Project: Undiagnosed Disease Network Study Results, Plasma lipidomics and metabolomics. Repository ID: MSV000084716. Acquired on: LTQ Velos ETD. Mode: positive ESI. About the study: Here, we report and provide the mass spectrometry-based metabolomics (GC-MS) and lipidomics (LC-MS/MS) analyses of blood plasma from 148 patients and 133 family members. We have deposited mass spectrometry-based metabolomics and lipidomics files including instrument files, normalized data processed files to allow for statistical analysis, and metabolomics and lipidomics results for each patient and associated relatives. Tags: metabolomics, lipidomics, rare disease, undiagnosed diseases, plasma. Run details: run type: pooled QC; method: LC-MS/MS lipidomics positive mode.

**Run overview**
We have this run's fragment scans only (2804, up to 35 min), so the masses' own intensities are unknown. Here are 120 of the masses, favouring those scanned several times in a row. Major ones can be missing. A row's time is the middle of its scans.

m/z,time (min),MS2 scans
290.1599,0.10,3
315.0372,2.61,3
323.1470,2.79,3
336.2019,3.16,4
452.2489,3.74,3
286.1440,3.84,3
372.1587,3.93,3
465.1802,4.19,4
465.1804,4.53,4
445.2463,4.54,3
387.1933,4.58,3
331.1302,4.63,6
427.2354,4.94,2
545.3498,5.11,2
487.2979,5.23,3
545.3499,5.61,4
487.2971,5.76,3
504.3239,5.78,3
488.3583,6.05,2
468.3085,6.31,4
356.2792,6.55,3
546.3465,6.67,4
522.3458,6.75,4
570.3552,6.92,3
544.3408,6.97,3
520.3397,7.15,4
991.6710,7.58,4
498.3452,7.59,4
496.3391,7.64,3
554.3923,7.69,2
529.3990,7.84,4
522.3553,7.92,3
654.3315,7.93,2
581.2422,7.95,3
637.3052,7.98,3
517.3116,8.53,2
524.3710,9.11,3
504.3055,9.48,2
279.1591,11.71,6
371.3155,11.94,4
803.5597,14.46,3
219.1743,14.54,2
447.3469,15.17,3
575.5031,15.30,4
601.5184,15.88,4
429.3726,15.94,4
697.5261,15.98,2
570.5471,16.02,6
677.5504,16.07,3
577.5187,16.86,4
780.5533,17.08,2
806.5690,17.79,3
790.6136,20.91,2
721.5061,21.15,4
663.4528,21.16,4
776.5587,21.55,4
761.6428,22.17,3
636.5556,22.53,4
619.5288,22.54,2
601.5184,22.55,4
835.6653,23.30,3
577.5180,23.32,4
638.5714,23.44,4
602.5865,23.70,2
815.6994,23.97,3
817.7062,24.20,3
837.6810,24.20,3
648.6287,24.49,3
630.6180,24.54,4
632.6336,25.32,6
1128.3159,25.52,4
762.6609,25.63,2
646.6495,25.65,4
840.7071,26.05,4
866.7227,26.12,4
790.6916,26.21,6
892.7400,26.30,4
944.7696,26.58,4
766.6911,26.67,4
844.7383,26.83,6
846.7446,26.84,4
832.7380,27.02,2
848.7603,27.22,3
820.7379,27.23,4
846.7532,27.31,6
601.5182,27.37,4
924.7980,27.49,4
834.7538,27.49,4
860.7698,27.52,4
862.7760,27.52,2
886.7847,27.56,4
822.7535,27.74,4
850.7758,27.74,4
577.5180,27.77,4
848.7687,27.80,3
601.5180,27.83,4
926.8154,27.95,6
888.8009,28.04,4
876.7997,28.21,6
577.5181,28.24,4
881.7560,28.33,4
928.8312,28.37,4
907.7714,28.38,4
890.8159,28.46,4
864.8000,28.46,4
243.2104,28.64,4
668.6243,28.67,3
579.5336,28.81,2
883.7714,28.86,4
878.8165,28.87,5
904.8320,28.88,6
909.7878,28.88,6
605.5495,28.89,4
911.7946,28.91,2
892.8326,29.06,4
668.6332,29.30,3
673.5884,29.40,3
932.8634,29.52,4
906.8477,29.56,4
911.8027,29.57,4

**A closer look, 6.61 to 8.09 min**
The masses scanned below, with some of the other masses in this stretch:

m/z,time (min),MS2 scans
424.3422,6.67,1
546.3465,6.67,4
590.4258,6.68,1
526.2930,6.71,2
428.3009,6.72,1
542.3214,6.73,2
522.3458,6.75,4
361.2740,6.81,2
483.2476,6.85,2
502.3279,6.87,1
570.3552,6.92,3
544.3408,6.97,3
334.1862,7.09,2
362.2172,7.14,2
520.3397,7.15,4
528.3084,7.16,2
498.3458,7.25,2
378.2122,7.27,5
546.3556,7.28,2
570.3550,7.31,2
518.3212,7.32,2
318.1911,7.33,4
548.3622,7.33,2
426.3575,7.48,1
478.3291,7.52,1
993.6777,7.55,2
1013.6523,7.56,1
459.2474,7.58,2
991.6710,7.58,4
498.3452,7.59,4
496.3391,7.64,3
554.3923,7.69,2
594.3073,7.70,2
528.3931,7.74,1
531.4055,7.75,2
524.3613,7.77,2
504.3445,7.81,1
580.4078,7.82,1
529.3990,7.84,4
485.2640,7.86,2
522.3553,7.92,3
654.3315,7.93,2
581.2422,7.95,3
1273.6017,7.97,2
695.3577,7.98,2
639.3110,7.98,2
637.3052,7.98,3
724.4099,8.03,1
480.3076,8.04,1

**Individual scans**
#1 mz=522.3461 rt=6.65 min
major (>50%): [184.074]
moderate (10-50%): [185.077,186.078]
Tentatively the lipid LPC 18:2 (C26H50NO7P, [M+H]+). The selected precursor is its M+2 isotope peak. (p = 0.65)

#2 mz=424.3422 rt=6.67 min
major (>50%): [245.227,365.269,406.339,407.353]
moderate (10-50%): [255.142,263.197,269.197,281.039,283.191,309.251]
Ion formula probably C25H46NO4+.

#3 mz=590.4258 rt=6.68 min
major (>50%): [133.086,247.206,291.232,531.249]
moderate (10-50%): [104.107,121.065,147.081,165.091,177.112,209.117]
Composition C31H60NO9+; not identified further. (p = 0.98).
Peak assignments:
  121.065 C8H9O+
  147.081 C10H11O+
  165.091 C10H13O2+
  209.117 C12H17O3+
  247.206 C17H27O+
  291.232 C19H31O2+

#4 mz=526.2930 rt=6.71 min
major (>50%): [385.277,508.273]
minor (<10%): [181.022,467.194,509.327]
Ion formula probably C27H45NO7P+. A better scan would help confirm this.

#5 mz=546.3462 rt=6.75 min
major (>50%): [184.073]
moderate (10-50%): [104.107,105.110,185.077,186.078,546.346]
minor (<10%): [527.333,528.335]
Ion formula probably C28H51NO7P+. The selected precursor is its M+2 isotope peak. (p = 0.57)

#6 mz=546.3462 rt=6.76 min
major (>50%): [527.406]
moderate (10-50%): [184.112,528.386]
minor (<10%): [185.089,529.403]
Ion formula probably C28H51NO7P+. The selected precursor is its M+2 isotope peak.

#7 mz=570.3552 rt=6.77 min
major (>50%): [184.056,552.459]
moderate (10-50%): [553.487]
Composition C30H53NO7P+; not identified further. A better scan would help confirm this. Much of the strong signal is not assigned to this ion.

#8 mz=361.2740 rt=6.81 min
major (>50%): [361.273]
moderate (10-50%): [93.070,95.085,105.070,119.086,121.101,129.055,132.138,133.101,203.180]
Composition C23H37O3+; not identified further. (p = 1.00).
Peak assignments:
  93.070 C7H9+
  95.085 C7H11+
  105.070 C8H9+
  119.086 C9H11+
  121.101 C9H13+
  129.055 C6H9O3+
  133.101 C10H13+
  203.180 C15H23+
  361.273 C23H37O3+ precursor

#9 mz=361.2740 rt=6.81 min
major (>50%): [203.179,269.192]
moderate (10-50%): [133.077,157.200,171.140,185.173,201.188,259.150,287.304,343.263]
Ion formula probably C23H37O3+. Much of the strong signal is not assigned to this ion.

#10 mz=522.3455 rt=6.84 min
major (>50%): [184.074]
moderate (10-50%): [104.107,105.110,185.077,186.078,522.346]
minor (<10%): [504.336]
Tentatively the lipid LPC 18:2 (C26H50NO7P, [M+H]+). The selected precursor is its M+2 isotope peak. (p = 0.65)

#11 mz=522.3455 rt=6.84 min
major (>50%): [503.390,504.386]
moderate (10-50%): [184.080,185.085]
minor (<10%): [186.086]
Ion formula probably C26H51NO7P+. The selected precursor is its M+2 isotope peak.

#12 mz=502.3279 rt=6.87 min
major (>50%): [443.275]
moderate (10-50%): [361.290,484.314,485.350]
Ion formula probably C26H49NO6P+. A better scan would help confirm this.

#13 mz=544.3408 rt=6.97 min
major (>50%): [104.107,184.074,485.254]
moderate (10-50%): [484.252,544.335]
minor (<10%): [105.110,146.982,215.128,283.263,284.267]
Likely the lipid LPC 20:4 (C28H50NO7P, [M+H]+). (p = 0.74).
Peak assignments:
  104.107 C5H14NO+
  184.074 C5H15NO4P+
  215.128 C11H19O4+
  283.263 C18H35O2+
  544.335 C28H51NO7P+ precursor

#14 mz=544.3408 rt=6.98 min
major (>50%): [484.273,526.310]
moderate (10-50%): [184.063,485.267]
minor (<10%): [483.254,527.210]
Composition C28H51NO7P+; not identified further. A better scan would help confirm this.

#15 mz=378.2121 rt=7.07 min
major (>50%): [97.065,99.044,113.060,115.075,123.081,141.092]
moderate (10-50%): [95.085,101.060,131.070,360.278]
Ion formula probably C17H32NO8+. A better scan would help confirm this. (p = 0.74).
Peak assignments:
  95.085 C7H11+
  97.065 C6H9O+
  99.044 C5H7O2+
  101.060 C5H9O2+
  113.060 C6H9O2+
  115.075 C6H11O2+
  123.081 C8H11O+
  131.070 C6H11O3+
  141.092 C8H13O2+

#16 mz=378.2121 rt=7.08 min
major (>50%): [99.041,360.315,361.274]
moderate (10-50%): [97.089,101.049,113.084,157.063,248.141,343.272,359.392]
Ion formula probably C17H32NO8+. A better scan would help confirm this. Much of the strong signal is not assigned to this ion.

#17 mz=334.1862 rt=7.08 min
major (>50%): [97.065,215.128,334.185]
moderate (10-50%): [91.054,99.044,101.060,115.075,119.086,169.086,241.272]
Ion C15H28NO7+, likely [M+NH4]+ of C15H24O7; structure open. A better scan would help confirm this. (p = 0.73).
Peak assignments:
  91.054 C7H7+
  97.065 C6H9O+
  99.044 C5H7O2+
  101.060 C5H9O2+
  115.075 C6H11O2+
  119.086 C9H11+
  169.086 C9H13O3+
  215.128 C11H19O4+
  334.185 C15H28NO7+ precursor

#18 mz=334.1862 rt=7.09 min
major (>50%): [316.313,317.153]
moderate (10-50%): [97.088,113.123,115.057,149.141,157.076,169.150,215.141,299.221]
Composition C15H28NO7+; not identified further. A better scan would help confirm this. Much of the strong signal is not assigned to this ion.

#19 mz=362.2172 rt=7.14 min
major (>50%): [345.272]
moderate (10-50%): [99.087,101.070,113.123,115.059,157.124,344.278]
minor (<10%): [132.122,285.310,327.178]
Composition C17H32NO7+; not identified further. A better scan would help confirm this. Much of the strong signal is not assigned to this ion.

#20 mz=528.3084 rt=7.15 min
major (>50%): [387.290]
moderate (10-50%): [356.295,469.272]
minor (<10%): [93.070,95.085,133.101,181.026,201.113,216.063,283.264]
LPE 22:5, C27H46NO7P, [M+H]+; lysophosphatidylethanolamine by its class-specific fragments. The chain is known only by its carbons and double bonds.
Peak assignments:
  93.070 C7H9+
  95.085 C7H11+
  133.101 C10H13+
  181.026 C5H10O5P+
  201.113 C10H17O4+
  216.063 C5H15NO6P+
  283.264 C18H35O2+
  356.295 C24H38NO+
  387.290 C25H39O3+
  469.272 C25H42O6P+ (C2H5NO lost)

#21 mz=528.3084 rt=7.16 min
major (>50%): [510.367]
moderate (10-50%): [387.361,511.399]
Composition C27H47NO7P+; not identified further. A better scan would help confirm this. Much of the strong signal is not assigned to this ion.

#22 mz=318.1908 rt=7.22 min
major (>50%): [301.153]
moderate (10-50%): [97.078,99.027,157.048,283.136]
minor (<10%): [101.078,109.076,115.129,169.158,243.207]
Composition C15H28NO6+; not identified further. A better scan would help confirm this.

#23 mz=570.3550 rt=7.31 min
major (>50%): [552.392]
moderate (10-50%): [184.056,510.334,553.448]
Composition C30H53NO7P+; not identified further. A better scan would help confirm this. Much of the strong signal is not assigned to this ion.

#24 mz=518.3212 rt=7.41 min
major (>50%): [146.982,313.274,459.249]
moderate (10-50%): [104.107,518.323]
Tentatively the lipid LPC 16:0 (C24H50NO7P, [M+Na]+). (p = 0.64).
Peak assignments:
  104.107 C5H14NO+
  146.982 C2H5NaO4P+
  313.274 C19H37O3+
  459.249 C21H41NaO7P+ (C3H9N lost)
  518.323 C24H50NNaO7P+ precursor

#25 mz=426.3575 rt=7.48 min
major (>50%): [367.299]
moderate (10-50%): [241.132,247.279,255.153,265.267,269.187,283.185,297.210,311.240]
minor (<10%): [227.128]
Ion formula probably C25H48NO4+. A better scan would help confirm this. Much of the strong signal is not assigned to this ion.

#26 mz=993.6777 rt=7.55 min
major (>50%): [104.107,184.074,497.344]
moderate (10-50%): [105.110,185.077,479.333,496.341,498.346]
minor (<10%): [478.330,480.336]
Ion formula probably C48H101N2O14P2+. The selected precursor is its M+2 isotope peak. (p = 0.87)

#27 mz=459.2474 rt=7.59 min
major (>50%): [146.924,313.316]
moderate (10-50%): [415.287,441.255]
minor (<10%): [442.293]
Ion formula probably C21H41NaO7P+. A better scan would help confirm this.

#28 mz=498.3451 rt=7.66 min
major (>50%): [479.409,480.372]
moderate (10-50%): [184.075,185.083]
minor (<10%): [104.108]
Ion formula probably C24H51NO7P+. The selected precursor is its M+2 isotope peak.

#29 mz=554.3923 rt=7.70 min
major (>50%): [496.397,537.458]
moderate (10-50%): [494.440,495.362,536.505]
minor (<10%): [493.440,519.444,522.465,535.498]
Ion formula probably C26H57N3O7P+. A better scan would help confirm this.

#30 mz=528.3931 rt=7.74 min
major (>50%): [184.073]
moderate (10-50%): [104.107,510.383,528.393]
Neutral losses: H2O to 510.383. Fragments with one fitting formula: 104.107 C5H14NO+. Often a marker: 104.107 (choline); isomers are possible.

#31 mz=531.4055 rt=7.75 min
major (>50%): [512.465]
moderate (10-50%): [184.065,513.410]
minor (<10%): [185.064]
Ion formula probably C33H55O5+. A better scan would help confirm this. Much of the strong signal is not assigned to this ion.

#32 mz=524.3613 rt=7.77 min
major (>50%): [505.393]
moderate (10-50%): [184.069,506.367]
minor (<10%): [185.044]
Composition C26H53NO7P+; not identified further. The selected precursor is its M+2 isotope peak.

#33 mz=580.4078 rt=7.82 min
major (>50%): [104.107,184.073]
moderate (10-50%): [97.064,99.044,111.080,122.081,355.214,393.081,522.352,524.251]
Ion formula probably C28H59N3O7P+. A better scan would help confirm this. (p = 0.72).
Peak assignments:
  97.064 C6H9O+
  99.044 C5H7O2+
  104.107 C5H14NO+
  111.080 C7H11O+
  122.081 C4H12NO3+
  184.073 C5H15NO4P+

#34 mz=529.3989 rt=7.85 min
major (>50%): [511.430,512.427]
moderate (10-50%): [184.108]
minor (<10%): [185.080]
Ion formula probably C32H53N2O4+. A better scan would help confirm this. Much of the strong signal is not assigned to this ion.

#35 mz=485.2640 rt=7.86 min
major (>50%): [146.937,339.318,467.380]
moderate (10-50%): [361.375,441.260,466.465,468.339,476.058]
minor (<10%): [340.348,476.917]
Composition C23H43NaO7P+; not identified further. A better scan would help confirm this. Much of the strong signal is not assigned to this ion.

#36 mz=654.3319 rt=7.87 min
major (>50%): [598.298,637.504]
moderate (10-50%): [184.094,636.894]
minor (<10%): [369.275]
Ion formula probably C33H54NO8P2+. A better scan would help confirm this. Much of the strong signal is not assigned to this ion.

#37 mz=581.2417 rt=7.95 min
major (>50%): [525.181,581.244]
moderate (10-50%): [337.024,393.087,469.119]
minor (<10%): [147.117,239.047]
Candidate ion formulas, none certain: C29H43O8P2+, score 0.13. Neutral losses: C4H8 to 525.181. Fragments with one fitting formula: 147.117 C11H15+.

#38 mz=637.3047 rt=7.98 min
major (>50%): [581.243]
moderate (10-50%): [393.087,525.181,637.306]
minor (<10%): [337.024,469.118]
Ion formula probably C33H51O8P2+. This ion alone may not settle the call. (p = 0.71).
Peak assignments:
  337.024 C11H15O8P2+
  393.087 C15H23O8P2+
  469.118 C21H27O8P2+
  525.181 C25H35O8P2+
  581.243 C29H43O8P2+ (C4H8 lost)
  637.306 C33H51O8P2+ precursor

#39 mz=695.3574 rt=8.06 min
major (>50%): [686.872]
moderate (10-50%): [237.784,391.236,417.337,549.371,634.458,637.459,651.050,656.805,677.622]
Ion formula probably C35H57N2O8P2+. This ion alone may not settle the call. Much of the strong signal is not assigned to this ion.

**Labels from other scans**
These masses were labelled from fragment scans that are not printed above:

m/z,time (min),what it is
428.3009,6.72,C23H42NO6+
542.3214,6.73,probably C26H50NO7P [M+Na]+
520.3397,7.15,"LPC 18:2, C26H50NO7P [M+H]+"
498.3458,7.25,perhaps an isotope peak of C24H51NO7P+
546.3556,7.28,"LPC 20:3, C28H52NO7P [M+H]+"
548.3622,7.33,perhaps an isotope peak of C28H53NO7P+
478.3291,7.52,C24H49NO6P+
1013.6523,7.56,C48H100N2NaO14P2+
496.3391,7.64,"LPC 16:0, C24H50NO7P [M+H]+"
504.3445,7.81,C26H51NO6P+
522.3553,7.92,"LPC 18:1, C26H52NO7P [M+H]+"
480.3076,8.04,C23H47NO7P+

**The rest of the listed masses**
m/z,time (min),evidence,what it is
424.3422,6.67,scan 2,tentatively C25H46NO4+
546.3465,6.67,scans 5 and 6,perhaps an isotope peak of C28H51NO7P+
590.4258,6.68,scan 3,C31H60NO9+
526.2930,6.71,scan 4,tentatively C27H45NO7P+
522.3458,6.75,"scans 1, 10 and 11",perhaps an isotope peak of C26H51NO7P+
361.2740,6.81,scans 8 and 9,C23H37O3+
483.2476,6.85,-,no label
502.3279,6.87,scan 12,tentatively C26H49NO6P+
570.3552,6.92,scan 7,probably C30H53NO7P+ (the spectrum may be mixed)
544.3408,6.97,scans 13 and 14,"likely LPC 20:4, C28H50NO7P [M+H]+"
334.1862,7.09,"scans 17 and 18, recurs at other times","probably C15H24O7 [M+NH4]+ (perhaps background, or a peak's tail)"
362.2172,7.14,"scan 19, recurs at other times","probably C17H32NO7+ (the spectrum may be mixed) (perhaps background, or a peak's tail)"
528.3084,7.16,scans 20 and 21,"LPE 22:5, C27H46NO7P [M+H]+"
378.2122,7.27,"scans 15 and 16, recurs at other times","tentatively C17H32NO8+ (perhaps background, or a peak's tail)"
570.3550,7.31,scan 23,probably C30H53NO7P+ (the spectrum may be mixed)
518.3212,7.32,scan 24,"tentatively LPC 16:0, C24H50NO7P [M+Na]+"
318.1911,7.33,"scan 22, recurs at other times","probably C15H28NO6+ (perhaps background, or a peak's tail)"
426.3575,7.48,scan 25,tentatively C25H48NO4+ (the spectrum may be mixed)
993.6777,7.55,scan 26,perhaps an isotope peak of C48H101N2O14P2+
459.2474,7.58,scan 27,tentatively C21H41NaO7P+
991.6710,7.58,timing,probably [2M+H]+ of the molecule that gives 496.3391 (LPC 16:0)
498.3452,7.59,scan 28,perhaps an isotope peak of C24H51NO7P+
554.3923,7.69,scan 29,tentatively C26H57N3O7P+
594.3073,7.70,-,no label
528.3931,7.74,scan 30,no label
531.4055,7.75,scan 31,tentatively C33H55O5+ (the spectrum may be mixed)
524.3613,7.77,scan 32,perhaps an isotope peak of C26H53NO7P+
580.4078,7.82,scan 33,tentatively C28H59N3O7P+
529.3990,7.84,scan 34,tentatively C32H53N2O4+ (the spectrum may be mixed)
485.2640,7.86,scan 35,probably C23H43NaO7P+ (the spectrum may be mixed)
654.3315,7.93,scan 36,tentatively C33H54NO8P2+ (the spectrum may be mixed)
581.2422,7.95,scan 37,no label
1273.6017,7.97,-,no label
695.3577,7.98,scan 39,tentatively C35H57N2O8P2+ (the spectrum may be mixed)
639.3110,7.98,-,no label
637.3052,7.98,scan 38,tentatively C33H51O8P2+
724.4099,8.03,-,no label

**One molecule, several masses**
- At 7.64 min, 2 masses probably come from one molecule, LPC 16:0 (C24H50NO7P): 496.3391 [M+H]+ and 991.6710 [2M+H]+.